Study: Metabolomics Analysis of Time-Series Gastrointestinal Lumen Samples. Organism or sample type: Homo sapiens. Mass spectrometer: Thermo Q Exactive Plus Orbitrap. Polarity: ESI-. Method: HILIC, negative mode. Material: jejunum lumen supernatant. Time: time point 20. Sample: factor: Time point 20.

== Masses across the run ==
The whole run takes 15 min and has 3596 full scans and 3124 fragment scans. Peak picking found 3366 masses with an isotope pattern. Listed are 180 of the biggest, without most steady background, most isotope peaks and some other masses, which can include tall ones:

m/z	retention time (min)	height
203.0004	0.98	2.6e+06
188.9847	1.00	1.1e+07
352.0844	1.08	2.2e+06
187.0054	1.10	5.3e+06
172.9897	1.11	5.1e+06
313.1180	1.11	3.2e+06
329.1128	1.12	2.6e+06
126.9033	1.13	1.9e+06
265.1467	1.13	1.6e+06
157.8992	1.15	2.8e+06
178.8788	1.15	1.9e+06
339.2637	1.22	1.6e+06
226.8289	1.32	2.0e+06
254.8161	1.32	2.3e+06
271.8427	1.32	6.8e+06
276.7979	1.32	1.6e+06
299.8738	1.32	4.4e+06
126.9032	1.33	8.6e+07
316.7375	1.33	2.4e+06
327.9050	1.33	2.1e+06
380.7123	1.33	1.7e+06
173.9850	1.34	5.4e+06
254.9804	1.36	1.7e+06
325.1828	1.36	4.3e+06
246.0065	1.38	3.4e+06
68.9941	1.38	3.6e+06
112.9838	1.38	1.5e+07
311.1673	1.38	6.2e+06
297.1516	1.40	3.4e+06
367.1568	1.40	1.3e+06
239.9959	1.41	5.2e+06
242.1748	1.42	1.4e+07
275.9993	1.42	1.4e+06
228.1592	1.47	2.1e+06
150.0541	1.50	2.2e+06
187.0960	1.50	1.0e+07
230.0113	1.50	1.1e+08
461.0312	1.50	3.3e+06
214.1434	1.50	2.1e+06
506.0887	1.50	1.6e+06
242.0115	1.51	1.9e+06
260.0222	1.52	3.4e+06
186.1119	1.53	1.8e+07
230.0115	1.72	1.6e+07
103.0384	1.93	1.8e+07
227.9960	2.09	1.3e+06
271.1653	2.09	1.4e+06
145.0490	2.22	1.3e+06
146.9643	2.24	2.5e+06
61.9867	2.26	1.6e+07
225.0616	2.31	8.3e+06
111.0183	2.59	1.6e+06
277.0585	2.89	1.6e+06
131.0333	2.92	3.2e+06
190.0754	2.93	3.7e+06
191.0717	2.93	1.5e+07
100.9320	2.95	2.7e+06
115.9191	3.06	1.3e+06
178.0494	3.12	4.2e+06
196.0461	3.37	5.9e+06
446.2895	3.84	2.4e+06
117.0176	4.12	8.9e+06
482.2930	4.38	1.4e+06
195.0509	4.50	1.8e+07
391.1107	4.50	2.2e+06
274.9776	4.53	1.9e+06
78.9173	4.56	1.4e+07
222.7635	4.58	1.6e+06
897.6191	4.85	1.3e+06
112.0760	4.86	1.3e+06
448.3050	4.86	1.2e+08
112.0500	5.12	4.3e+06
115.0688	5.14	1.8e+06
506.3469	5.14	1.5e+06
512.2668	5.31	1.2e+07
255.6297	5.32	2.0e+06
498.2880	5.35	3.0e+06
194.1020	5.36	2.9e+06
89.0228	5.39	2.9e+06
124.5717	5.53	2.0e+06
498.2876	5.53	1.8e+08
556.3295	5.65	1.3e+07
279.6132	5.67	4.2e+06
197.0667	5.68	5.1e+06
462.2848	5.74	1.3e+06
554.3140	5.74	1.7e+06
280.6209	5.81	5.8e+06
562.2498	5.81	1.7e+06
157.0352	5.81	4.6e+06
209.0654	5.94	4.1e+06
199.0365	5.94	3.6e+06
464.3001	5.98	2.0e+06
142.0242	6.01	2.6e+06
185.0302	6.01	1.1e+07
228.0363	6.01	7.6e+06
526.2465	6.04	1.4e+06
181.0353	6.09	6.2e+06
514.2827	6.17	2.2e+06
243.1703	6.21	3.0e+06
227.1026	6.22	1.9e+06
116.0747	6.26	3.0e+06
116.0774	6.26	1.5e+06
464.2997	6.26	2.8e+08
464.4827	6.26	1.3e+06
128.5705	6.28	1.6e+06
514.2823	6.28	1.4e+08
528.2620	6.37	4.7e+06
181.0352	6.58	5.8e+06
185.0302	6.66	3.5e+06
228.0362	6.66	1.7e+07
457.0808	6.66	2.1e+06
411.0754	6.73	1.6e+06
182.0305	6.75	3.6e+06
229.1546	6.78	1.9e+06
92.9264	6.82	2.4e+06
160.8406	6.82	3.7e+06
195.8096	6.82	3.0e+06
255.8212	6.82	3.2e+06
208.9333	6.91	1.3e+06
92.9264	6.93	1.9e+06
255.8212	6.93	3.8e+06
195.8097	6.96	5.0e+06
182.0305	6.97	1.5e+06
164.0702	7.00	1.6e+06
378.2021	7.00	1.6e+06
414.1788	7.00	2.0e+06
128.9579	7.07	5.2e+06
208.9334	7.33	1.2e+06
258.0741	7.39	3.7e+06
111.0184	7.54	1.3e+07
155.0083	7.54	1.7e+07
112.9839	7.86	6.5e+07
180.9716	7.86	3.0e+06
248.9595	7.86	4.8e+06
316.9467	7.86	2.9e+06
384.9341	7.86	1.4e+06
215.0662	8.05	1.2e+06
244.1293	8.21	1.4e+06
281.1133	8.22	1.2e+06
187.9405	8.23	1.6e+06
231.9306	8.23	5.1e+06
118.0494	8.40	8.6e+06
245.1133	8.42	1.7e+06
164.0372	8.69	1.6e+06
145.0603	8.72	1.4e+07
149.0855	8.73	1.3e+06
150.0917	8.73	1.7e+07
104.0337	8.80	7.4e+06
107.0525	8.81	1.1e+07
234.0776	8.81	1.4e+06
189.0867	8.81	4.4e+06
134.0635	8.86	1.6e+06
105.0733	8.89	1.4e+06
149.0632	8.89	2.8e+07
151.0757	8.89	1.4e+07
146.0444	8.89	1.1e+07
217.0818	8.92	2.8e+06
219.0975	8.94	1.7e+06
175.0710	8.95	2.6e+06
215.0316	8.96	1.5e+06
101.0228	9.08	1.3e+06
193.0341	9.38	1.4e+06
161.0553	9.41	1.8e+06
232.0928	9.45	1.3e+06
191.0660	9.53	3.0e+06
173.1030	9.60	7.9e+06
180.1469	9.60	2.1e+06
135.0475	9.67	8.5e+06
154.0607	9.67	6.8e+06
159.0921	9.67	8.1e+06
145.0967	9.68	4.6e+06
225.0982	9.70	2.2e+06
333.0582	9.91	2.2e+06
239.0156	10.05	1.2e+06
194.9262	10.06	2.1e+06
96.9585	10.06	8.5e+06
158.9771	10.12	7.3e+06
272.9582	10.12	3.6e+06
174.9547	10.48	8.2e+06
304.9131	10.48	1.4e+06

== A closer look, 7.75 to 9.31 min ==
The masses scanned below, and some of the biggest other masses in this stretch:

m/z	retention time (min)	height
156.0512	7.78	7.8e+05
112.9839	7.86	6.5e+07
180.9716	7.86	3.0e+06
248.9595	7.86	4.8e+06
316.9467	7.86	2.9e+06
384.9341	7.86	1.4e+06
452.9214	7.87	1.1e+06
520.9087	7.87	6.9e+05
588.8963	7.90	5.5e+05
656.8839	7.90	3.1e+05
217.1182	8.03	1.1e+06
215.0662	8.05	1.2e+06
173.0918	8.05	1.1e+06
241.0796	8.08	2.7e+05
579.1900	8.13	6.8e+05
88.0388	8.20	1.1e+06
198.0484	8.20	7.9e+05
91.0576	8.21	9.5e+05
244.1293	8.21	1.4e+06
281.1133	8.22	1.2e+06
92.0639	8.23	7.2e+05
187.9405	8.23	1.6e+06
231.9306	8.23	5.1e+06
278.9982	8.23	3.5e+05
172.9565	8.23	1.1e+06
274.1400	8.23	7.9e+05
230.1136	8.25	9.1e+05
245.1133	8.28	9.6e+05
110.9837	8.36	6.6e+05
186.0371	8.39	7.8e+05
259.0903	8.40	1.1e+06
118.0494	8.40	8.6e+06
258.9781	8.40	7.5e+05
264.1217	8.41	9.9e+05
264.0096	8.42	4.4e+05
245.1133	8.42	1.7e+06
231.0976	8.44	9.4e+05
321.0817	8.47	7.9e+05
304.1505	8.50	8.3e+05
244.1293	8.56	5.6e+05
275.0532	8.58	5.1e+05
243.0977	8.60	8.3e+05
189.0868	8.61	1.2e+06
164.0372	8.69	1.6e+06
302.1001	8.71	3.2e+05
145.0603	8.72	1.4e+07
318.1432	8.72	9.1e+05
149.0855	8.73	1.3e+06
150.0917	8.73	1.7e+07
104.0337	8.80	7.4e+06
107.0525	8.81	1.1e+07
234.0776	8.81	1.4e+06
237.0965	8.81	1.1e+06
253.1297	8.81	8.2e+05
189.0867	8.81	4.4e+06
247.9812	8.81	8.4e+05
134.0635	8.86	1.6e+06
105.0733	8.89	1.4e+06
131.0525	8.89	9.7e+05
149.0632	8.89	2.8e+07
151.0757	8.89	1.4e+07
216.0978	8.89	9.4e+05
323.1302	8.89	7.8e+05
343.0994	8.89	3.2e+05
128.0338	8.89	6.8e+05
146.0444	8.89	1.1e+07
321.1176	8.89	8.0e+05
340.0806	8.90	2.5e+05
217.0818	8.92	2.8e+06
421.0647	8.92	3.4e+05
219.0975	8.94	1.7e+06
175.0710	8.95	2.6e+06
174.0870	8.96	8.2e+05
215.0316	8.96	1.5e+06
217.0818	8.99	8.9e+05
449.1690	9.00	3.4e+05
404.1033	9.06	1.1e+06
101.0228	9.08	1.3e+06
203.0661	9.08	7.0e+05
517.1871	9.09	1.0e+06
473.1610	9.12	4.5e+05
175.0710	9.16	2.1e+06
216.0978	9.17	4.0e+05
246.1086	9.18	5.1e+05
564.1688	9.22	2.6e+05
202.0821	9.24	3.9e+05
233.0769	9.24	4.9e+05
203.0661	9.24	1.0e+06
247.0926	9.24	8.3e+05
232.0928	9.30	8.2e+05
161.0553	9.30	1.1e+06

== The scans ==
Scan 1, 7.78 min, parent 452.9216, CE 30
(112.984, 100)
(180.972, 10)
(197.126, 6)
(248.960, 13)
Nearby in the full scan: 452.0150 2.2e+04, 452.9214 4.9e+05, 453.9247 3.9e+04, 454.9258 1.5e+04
Reads as inorganic or metal-containing ion.

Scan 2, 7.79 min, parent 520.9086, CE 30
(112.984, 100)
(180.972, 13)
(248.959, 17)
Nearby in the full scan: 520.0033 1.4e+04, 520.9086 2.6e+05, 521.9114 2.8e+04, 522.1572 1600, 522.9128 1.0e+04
Reads as inorganic or metal-containing ion.

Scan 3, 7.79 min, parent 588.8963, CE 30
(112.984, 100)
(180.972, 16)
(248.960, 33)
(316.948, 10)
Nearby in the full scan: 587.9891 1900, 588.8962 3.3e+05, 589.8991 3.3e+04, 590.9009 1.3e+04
Reads as inorganic or metal-containing ion.

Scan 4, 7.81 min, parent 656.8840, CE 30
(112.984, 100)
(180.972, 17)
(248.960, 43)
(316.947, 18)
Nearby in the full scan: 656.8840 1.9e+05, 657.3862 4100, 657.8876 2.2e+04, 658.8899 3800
Reads as inorganic or metal-containing ion.

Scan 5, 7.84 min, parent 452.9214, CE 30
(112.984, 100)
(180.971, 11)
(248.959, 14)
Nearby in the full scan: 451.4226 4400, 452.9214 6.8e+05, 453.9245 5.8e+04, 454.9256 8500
Reads as inorganic or metal-containing ion.

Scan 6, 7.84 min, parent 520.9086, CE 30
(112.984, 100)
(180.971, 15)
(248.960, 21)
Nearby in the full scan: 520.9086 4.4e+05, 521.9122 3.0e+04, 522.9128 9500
Reads as inorganic or metal-containing ion.

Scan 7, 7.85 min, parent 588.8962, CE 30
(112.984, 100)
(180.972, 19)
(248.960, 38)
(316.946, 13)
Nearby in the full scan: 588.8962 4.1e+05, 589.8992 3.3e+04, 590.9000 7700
Reads as inorganic or metal-containing ion.

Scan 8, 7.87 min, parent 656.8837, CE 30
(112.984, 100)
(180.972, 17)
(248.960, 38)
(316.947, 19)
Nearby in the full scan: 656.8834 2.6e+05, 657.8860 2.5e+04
Reads as inorganic or metal-containing ion.

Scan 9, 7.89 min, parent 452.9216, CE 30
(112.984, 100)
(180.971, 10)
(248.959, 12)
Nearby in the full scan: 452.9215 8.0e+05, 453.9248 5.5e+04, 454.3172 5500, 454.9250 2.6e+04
Reads as inorganic or metal-containing ion.

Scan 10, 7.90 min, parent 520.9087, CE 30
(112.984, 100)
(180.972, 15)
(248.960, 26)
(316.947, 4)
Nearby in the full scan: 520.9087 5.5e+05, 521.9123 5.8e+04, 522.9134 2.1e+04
Reads as inorganic or metal-containing ion.

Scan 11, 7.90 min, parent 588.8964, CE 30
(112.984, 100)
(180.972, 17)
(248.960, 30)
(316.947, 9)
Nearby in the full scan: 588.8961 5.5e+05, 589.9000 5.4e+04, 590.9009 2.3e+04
Reads as inorganic or metal-containing ion.

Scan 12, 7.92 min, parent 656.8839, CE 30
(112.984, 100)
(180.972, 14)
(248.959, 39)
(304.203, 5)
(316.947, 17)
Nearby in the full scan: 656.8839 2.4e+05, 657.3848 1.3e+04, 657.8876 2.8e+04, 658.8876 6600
Reads as inorganic or metal-containing ion.

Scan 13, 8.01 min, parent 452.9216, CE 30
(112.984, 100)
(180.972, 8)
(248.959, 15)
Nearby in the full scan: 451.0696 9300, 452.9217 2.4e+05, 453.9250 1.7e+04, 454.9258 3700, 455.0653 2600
Reads as inorganic or metal-containing ion.

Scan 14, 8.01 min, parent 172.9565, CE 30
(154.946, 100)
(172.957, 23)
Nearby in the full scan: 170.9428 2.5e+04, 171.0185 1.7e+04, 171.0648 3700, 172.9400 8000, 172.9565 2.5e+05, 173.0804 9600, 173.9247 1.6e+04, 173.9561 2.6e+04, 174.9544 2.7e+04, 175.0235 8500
Reads as inorganic or metal-containing ion. This scan alone may not settle the call.

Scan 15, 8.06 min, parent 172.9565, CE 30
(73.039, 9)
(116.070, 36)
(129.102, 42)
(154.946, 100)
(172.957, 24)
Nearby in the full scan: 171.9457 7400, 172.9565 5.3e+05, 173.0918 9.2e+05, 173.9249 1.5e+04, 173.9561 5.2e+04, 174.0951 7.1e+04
Reads as inorganic or metal-containing ion. This scan alone may not settle the call. The spectrum may be mixed.

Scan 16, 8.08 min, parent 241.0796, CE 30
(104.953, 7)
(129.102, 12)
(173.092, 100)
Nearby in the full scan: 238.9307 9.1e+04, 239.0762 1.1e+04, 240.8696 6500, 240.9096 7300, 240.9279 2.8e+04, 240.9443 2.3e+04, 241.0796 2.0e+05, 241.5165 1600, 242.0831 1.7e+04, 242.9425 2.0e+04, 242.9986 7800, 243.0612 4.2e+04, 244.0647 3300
Ion C8H14N2NaO5-, likely [M-H+HCOONa]- of C7H14N2O3; structure open. Class: Carboxylic acids and derivatives. Another ion of the same compound would help confirm this.
Fragment ions:
  173.092 C7H13N2O3- (CHNaO2 lost)
  129.102 C6H13N2O-

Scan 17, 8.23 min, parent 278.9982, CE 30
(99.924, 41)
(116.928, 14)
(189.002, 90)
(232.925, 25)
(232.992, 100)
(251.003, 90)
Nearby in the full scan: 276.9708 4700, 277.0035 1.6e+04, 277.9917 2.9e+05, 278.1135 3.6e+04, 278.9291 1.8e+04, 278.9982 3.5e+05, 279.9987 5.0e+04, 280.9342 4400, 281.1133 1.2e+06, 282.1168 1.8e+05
Reads as iron adduct ion (FeC8H15O5S-).

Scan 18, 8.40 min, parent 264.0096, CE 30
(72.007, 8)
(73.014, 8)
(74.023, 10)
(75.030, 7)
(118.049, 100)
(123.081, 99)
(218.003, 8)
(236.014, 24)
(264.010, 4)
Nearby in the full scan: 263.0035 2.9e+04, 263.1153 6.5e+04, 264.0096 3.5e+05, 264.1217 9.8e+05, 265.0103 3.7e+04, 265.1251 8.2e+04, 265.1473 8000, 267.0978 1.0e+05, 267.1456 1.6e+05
Formula candidates: C9H11ClNO4S-, score 0.51; C8H11NO5PS-, score 0.24. If C9H11ClNO4S-: assigned product ions: 236.014 C8H11ClNO3S-, 218.003 C8H9ClNO2S-, 123.081 C8H11O-, 118.049 C4H8NO3-, 74.023 C2H4NO2-, 72.007 C2H2NO2-. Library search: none. The spectrum may be mixed.

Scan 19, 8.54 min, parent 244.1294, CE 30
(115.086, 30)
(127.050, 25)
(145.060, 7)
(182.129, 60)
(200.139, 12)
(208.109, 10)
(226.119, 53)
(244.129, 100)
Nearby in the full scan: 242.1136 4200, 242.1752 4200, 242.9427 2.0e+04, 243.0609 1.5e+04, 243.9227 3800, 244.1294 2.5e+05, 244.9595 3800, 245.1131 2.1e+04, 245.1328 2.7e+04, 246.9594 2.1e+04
[M-H]- of C10H19N3O4; a weak lead is H-Val-Gln-OH, CC(C)C(N)C(=O)NC(CCC(N)=O)C(=O)O or something close to it.
Fragment ions:
  244.129 C10H18N3O4- precursor
  226.119 C10H16N3O3- (H2O lost)
  200.139 C9H18N3O2- (CO2 lost)
  182.129 C9H16N3O- (CH2O3 lost)
  145.060 C5H9N2O3- (C5H9NO lost)
  127.050 C5H7N2O2-
  115.086 C5H11N2O-

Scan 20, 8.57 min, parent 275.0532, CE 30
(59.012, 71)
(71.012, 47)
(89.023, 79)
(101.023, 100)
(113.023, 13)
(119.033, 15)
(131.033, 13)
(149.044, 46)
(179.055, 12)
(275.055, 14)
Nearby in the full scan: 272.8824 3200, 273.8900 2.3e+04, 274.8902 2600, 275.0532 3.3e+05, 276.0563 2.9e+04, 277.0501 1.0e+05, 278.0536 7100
Ion formula probably C8H16ClO8-.
Fragment ions:
  179.055 C6H11O6- (C2H5ClO2 lost)
  149.044 C5H9O5-
  131.033 C5H7O4-
  119.033 C4H7O4-
  113.023 C5H5O3-
  101.023 C4H5O3-
  89.023 C3H5O3-
  71.012 C3H3O2-
  59.012 C2H3O2-
Candidates for C8H16O8 [M+Cl]-, with the chance of each:
  OCC(O)C(O)C1OC(O)(CO)C(O)C1O, p=0.30
  OCC(O)C1OC(O)C(O)(CO)C(O)C1O, p=0.04
  glycero-galacto-Octulose, OCC(O)C1OC(O)(CO)C(O)C(O)C1O, p=0.03
  not listed, p=0.63

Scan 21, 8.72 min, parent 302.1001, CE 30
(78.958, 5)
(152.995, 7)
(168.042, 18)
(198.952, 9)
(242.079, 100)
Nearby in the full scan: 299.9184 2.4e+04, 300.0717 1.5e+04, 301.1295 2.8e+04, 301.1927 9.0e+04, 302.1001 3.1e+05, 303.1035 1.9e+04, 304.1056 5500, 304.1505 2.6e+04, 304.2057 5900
[M+HCOO]- of C8H20NO6P, probably Glycero-3-phosphocholine, C[N+](C)(C)CCOP(=O)([O-])OCC(O)CO.
Fragment ions:
  242.079 C7H17NO6P- (C2H4O2 lost)
  168.042 C4H11NO4P-
  152.995 C3H6O5P- glycerophosphate minus water
  78.958 O3P- metaphosphate
Candidates for C8H20NO6P [M+HCOO]-, with the chance of each:
  Glycero-3-phosphocholine, C[N+](C)(C)CCOP(=O)([O-])OCC(O)CO, p=0.73
  not listed, p=0.27

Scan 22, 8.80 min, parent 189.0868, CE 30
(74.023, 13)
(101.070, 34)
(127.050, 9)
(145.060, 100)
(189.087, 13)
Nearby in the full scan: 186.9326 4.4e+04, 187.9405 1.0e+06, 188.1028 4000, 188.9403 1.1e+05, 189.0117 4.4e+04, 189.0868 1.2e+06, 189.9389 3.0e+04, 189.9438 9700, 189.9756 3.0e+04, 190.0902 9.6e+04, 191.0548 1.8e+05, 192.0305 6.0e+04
[M-H]- of C7H14N2O4; a weak lead is alanyl-threonine, CC(N)C(=O)NC(C(=O)O)C(C)O or something close to it. Class: Carboxylic acids and derivatives.
Fragment ions:
  189.087 C7H13N2O4- precursor
  145.060 C5H9N2O3- (C2H4O lost)
  127.050 C5H7N2O2- (C2H6O2 lost)
  101.070 C4H9N2O- (C3H4O3 lost)
  74.023 C2H4NO2-

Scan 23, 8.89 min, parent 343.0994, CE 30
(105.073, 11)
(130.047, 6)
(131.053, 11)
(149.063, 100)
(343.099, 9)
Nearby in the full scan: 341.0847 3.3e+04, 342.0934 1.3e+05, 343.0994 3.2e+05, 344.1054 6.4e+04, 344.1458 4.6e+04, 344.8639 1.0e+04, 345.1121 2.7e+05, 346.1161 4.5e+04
Formula candidates: C19H19O4S-, score 0.40. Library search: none.

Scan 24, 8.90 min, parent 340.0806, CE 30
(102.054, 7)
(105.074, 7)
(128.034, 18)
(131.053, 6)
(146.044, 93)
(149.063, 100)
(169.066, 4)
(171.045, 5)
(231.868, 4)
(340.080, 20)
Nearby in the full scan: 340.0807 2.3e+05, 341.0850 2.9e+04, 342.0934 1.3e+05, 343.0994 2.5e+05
Formula candidates: C10H18N3O8S-, score 0.11. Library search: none.

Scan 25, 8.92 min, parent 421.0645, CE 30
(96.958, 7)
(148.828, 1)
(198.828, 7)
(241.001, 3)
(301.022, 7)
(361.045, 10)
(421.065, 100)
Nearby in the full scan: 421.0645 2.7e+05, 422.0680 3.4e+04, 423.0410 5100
Ion formula C12H21O14S-; adduct and structure open.

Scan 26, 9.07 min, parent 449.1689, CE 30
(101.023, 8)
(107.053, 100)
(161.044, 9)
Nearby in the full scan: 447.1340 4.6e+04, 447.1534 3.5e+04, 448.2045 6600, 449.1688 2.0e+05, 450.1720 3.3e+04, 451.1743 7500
Formula candidates: C17H29N4O8S-, score 0.24. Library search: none.

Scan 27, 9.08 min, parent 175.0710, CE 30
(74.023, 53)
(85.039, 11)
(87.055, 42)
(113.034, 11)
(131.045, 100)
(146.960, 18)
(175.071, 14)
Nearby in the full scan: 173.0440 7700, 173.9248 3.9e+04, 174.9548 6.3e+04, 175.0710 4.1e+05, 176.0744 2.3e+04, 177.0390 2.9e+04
Ion C6H11N2O4-, likely [M-H]- of C6H12N2O4; structure open. Class: Carboxylic acids and derivatives.
Fragment ions:
  175.071 C6H11N2O4- precursor
  131.045 C4H7N2O3- (C2H4O lost)
  113.034 C4H5N2O2- (C2H6O2 lost)
  87.055 C3H7N2O- (C3H4O3 lost)
  85.039 C3H5N2O- (C3H6O3 lost)
  74.023 C2H4NO2-
Candidates for C6H12N2O4 [M-H]-, with the chance of each:
  H-Thr-Gly-OH, CC(O)C(N)C(=O)NCC(=O)O, p=0.49
  Glycyl-dl-threonine, CC(O)C(NC(=O)CN)C(=O)O, p=0.23
  not listed, p=0.28

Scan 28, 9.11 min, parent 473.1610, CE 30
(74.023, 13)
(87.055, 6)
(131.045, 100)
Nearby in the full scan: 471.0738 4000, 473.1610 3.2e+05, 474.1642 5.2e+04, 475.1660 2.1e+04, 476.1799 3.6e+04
Formula: undetermined. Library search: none.

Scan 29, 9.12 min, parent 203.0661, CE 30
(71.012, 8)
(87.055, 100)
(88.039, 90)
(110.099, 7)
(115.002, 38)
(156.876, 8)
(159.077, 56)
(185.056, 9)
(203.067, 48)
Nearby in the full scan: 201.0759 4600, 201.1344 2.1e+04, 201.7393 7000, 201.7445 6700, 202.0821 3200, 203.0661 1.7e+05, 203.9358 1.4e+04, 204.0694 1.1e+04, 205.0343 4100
Ion formula C7H11N2O5-; adduct and structure open. Class: Carboxylic acids and derivatives.
Fragment ions:
  203.067 C7H11N2O5- precursor
  159.077 C6H11N2O3- (CO2 lost)
  115.002 C4H3O4- (C3H8N2O lost)
  88.039 C3H6NO2-
  87.055 C3H7N2O-
  71.012 C3H3O2-

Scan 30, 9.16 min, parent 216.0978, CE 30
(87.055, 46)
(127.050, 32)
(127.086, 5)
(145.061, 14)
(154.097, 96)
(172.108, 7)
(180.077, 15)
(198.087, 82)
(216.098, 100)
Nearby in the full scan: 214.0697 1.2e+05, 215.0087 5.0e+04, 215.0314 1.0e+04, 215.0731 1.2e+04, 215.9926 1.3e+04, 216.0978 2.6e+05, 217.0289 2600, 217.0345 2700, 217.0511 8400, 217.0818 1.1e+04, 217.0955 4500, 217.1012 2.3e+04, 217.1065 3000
Neutral formula C8H15N3O4 ([M-H]-); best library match Alanyl-l-glutamine, SMILES CC(N)C(=O)NC(CCC(N)=O)C(=O)O.
Fragment ions:
  216.098 C8H14N3O4- precursor
  198.087 C8H12N3O3- (H2O lost)
  172.108 C7H14N3O2- (CO2 lost)
  154.097 C7H12N3O- (CH2O3 lost)
  145.061 C5H9N2O3- (C3H5NO lost)
  127.050 C5H7N2O2- (C3H7NO2 lost)
  87.055 C3H7N2O-

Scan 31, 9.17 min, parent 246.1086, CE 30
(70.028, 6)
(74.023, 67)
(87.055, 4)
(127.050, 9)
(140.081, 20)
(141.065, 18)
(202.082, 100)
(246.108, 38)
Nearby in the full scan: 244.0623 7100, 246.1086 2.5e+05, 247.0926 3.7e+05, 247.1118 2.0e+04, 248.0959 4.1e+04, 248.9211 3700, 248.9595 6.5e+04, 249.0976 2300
Ion C9H16N3O5-, likely [M-H]- of C9H17N3O5; structure open. Class: Carboxylic acids and derivatives.
Fragment ions:
  246.108 C9H16N3O5- precursor
  202.082 C7H12N3O4- (C2H4O lost)
  141.065 C6H9N2O2-
  140.081 C6H10N3O-
  127.050 C5H7N2O2-
  87.055 C3H7N2O-
  74.023 C2H4NO2-
  70.028 C3H4NO-

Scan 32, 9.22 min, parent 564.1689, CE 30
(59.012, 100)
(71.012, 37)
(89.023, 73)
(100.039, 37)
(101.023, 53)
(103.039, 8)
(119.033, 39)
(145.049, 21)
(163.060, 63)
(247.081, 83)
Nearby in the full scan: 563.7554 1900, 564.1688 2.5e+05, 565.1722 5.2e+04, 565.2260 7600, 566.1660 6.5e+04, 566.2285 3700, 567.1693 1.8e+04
Formula candidates: C26H30NO13-, score 0.44. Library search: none.

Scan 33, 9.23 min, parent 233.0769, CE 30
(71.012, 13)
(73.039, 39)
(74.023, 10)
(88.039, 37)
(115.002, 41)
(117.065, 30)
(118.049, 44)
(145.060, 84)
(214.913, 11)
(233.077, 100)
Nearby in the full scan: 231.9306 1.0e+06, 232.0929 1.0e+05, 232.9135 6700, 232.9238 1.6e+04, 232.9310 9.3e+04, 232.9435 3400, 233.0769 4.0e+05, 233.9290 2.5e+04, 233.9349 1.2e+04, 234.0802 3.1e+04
Ion formula C8H13N2O6-; adduct and structure open. Class: Carboxylic acids and derivatives.
Fragment ions:
  233.077 C8H13N2O6- precursor
  145.060 C5H9N2O3- (C3H4O3 lost)
  118.049 C4H8NO3-
  117.065 C4H9N2O2-
  115.002 C4H3O4-
  88.039 C3H6NO2-
  74.023 C2H4NO2-
  73.039 C2H5N2O-
  71.012 C3H3O2-

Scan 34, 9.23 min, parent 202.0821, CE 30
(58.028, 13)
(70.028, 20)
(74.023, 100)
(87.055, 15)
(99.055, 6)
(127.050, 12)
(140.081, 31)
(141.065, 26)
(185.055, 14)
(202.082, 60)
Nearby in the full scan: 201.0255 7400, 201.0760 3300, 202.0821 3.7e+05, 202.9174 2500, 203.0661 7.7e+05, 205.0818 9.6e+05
Ion formula C7H12N3O4-; adduct and structure open. Class: Carboxylic acids and derivatives.
Fragment ions:
  202.082 C7H12N3O4- precursor
  185.055 C7H9N2O4- (NH3 lost)
  141.065 C6H9N2O2- (CH3NO2 lost)
  140.081 C6H10N3O- (CH2O3 lost)
  127.050 C5H7N2O2- (C2H5NO2 lost)
  99.055 C4H7N2O-
  87.055 C3H7N2O-
  74.023 C2H4NO2-
  70.028 C3H4NO-
  58.028 C2H4NO-

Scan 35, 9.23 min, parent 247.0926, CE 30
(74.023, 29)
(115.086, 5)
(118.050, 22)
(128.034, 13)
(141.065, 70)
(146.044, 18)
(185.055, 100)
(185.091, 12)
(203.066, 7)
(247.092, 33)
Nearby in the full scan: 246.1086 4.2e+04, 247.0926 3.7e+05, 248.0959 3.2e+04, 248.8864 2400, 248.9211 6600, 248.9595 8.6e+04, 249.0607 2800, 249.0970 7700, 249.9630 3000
[M-H]- of Glu-Thr (C9H16N2O6); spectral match. CC(O)C(NC(=O)C(N)CCC(=O)O)C(=O)O. Compound class: Organic acids and derivatives > Carboxylic acids and derivatives.
Fragment ions:
  247.092 C9H15N2O6- precursor
  203.066 C7H11N2O5- (C2H4O lost)
  185.091 C8H13N2O3- (CH2O3 lost)
  185.055 C7H9N2O4- (C2H6O2 lost)
  146.044 C5H8NO4-
  141.065 C6H9N2O2-
  128.034 C5H6NO3-
  118.050 C4H8NO3-
  115.086 C5H11N2O-
  74.023 C2H4NO2- glycinate

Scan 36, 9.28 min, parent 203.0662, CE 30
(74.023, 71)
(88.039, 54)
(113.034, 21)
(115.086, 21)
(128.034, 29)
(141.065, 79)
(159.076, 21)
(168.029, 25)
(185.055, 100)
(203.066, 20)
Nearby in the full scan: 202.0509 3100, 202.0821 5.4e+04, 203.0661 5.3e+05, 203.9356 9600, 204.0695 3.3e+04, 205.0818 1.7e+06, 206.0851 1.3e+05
Ion C7H11N2O5-, likely [M-H]- of C7H12N2O5; structure open.
Fragment ions:
  203.066 C7H11N2O5- precursor
  185.055 C7H9N2O4- (H2O lost)
  168.029 C7H6NO4- (H2O + NH3 lost)
  159.076 C6H11N2O3- (CO2 lost)
  141.065 C6H9N2O2- (CH2O3 lost)
  128.034 C5H6NO3- (C2H5NO2 lost)
  115.086 C5H11N2O- (C2O4 lost)
  113.034 C4H5N2O2- (C3H6O3 lost)
  88.039 C3H6NO2-
  74.023 C2H4NO2-
Candidates for C7H12N2O5 [M-H]-, with the chance of each:
  aspartylalanine, CC(NC(=O)C(N)CC(=O)O)C(=O)O, p=0.06
  NC(CCC(=O)O)C(=O)NCC(=O)O, p=0.05
  glycyl-glutamate, NCC(=O)NC(CCC(=O)O)C(=O)O, p=0.04
  not listed, p=0.85

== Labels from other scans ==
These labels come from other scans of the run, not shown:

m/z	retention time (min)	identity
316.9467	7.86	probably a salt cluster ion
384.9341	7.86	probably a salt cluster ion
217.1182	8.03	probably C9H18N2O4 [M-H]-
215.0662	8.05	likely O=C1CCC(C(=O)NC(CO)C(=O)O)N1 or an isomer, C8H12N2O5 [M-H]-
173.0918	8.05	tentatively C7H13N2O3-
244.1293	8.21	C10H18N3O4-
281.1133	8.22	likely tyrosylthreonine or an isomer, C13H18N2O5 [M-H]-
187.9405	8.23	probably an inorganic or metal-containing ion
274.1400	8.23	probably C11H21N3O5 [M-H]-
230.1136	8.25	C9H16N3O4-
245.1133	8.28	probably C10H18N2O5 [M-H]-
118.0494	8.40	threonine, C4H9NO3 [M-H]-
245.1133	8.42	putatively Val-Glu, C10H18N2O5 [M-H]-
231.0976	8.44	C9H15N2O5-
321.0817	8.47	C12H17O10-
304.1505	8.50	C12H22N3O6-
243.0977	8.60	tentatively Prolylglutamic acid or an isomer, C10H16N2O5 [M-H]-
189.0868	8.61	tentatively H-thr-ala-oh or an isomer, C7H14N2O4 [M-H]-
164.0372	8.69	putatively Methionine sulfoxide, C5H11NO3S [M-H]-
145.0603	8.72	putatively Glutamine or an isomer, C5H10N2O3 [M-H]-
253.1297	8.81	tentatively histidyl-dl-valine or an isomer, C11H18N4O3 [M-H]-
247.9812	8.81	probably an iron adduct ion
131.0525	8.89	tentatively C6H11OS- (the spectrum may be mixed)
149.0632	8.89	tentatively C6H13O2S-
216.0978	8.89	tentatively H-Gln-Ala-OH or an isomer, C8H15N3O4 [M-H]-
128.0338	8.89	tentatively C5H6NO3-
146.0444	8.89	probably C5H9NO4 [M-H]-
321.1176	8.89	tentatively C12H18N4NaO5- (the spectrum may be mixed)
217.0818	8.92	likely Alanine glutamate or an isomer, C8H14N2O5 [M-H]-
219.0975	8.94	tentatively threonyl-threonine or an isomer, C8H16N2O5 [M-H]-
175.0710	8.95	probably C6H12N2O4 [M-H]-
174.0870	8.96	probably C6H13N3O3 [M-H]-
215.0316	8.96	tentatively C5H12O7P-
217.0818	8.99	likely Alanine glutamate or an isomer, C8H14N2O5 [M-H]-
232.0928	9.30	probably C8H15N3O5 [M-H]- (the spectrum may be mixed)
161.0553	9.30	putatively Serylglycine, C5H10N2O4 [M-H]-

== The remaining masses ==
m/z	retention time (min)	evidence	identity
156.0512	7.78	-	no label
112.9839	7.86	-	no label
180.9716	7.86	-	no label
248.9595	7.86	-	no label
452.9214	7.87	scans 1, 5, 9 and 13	probably an inorganic or metal-containing ion
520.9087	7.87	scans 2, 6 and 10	probably an inorganic or metal-containing ion
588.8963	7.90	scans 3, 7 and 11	probably an inorganic or metal-containing ion
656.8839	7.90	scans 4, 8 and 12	probably an inorganic or metal-containing ion
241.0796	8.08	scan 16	probably C7H14N2O3 [M-H+HCOONa]-
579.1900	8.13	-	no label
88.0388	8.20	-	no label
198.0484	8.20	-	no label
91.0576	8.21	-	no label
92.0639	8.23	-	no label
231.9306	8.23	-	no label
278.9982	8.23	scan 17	probably an iron adduct ion
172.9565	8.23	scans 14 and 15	probably an inorganic or metal-containing ion
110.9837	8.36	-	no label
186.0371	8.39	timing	probably [M-H+HCOONa]- of the molecule that gives 118.0494 (threonine)
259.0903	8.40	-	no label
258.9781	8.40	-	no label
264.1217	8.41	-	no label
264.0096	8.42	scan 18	no label
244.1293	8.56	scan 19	tentatively H-Val-Gln-OH or an isomer, C10H19N3O4 [M-H]-
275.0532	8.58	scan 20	tentatively C8H16ClO8-
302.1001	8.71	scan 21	likely Glycero-3-phosphocholine, C8H20NO6P [M+HCOO]-
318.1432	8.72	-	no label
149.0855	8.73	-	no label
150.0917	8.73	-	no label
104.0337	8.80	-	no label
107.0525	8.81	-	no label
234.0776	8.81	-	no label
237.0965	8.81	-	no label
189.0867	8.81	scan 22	tentatively alanyl-threonine or an isomer, C7H14N2O4 [M-H]-
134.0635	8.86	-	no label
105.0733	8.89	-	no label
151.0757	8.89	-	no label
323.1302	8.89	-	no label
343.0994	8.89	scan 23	no label
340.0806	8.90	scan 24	no label
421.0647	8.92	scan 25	probably C12H21O14S-
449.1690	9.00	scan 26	no label
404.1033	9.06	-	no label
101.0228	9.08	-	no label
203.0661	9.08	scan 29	C7H11N2O5-
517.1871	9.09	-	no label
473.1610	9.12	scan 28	no label
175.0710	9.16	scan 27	probably C6H12N2O4 [M-H]-
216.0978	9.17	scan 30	putatively Alanyl-l-glutamine, C8H15N3O4 [M-H]-
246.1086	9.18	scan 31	probably C9H17N3O5 [M-H]-
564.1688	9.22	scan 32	no label
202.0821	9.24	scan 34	C7H12N3O4-
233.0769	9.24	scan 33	C8H13N2O6-
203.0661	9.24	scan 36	probably C7H12N2O5 [M-H]-
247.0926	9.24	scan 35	putatively Glu-Thr, C9H16N2O6 [M-H]-

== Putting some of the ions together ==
- At 8.40 min, 2 masses probably come from one molecule, threonine (C4H9NO3): 118.0494 [M-H]- and 186.0371 [M-H+HCOONa]-.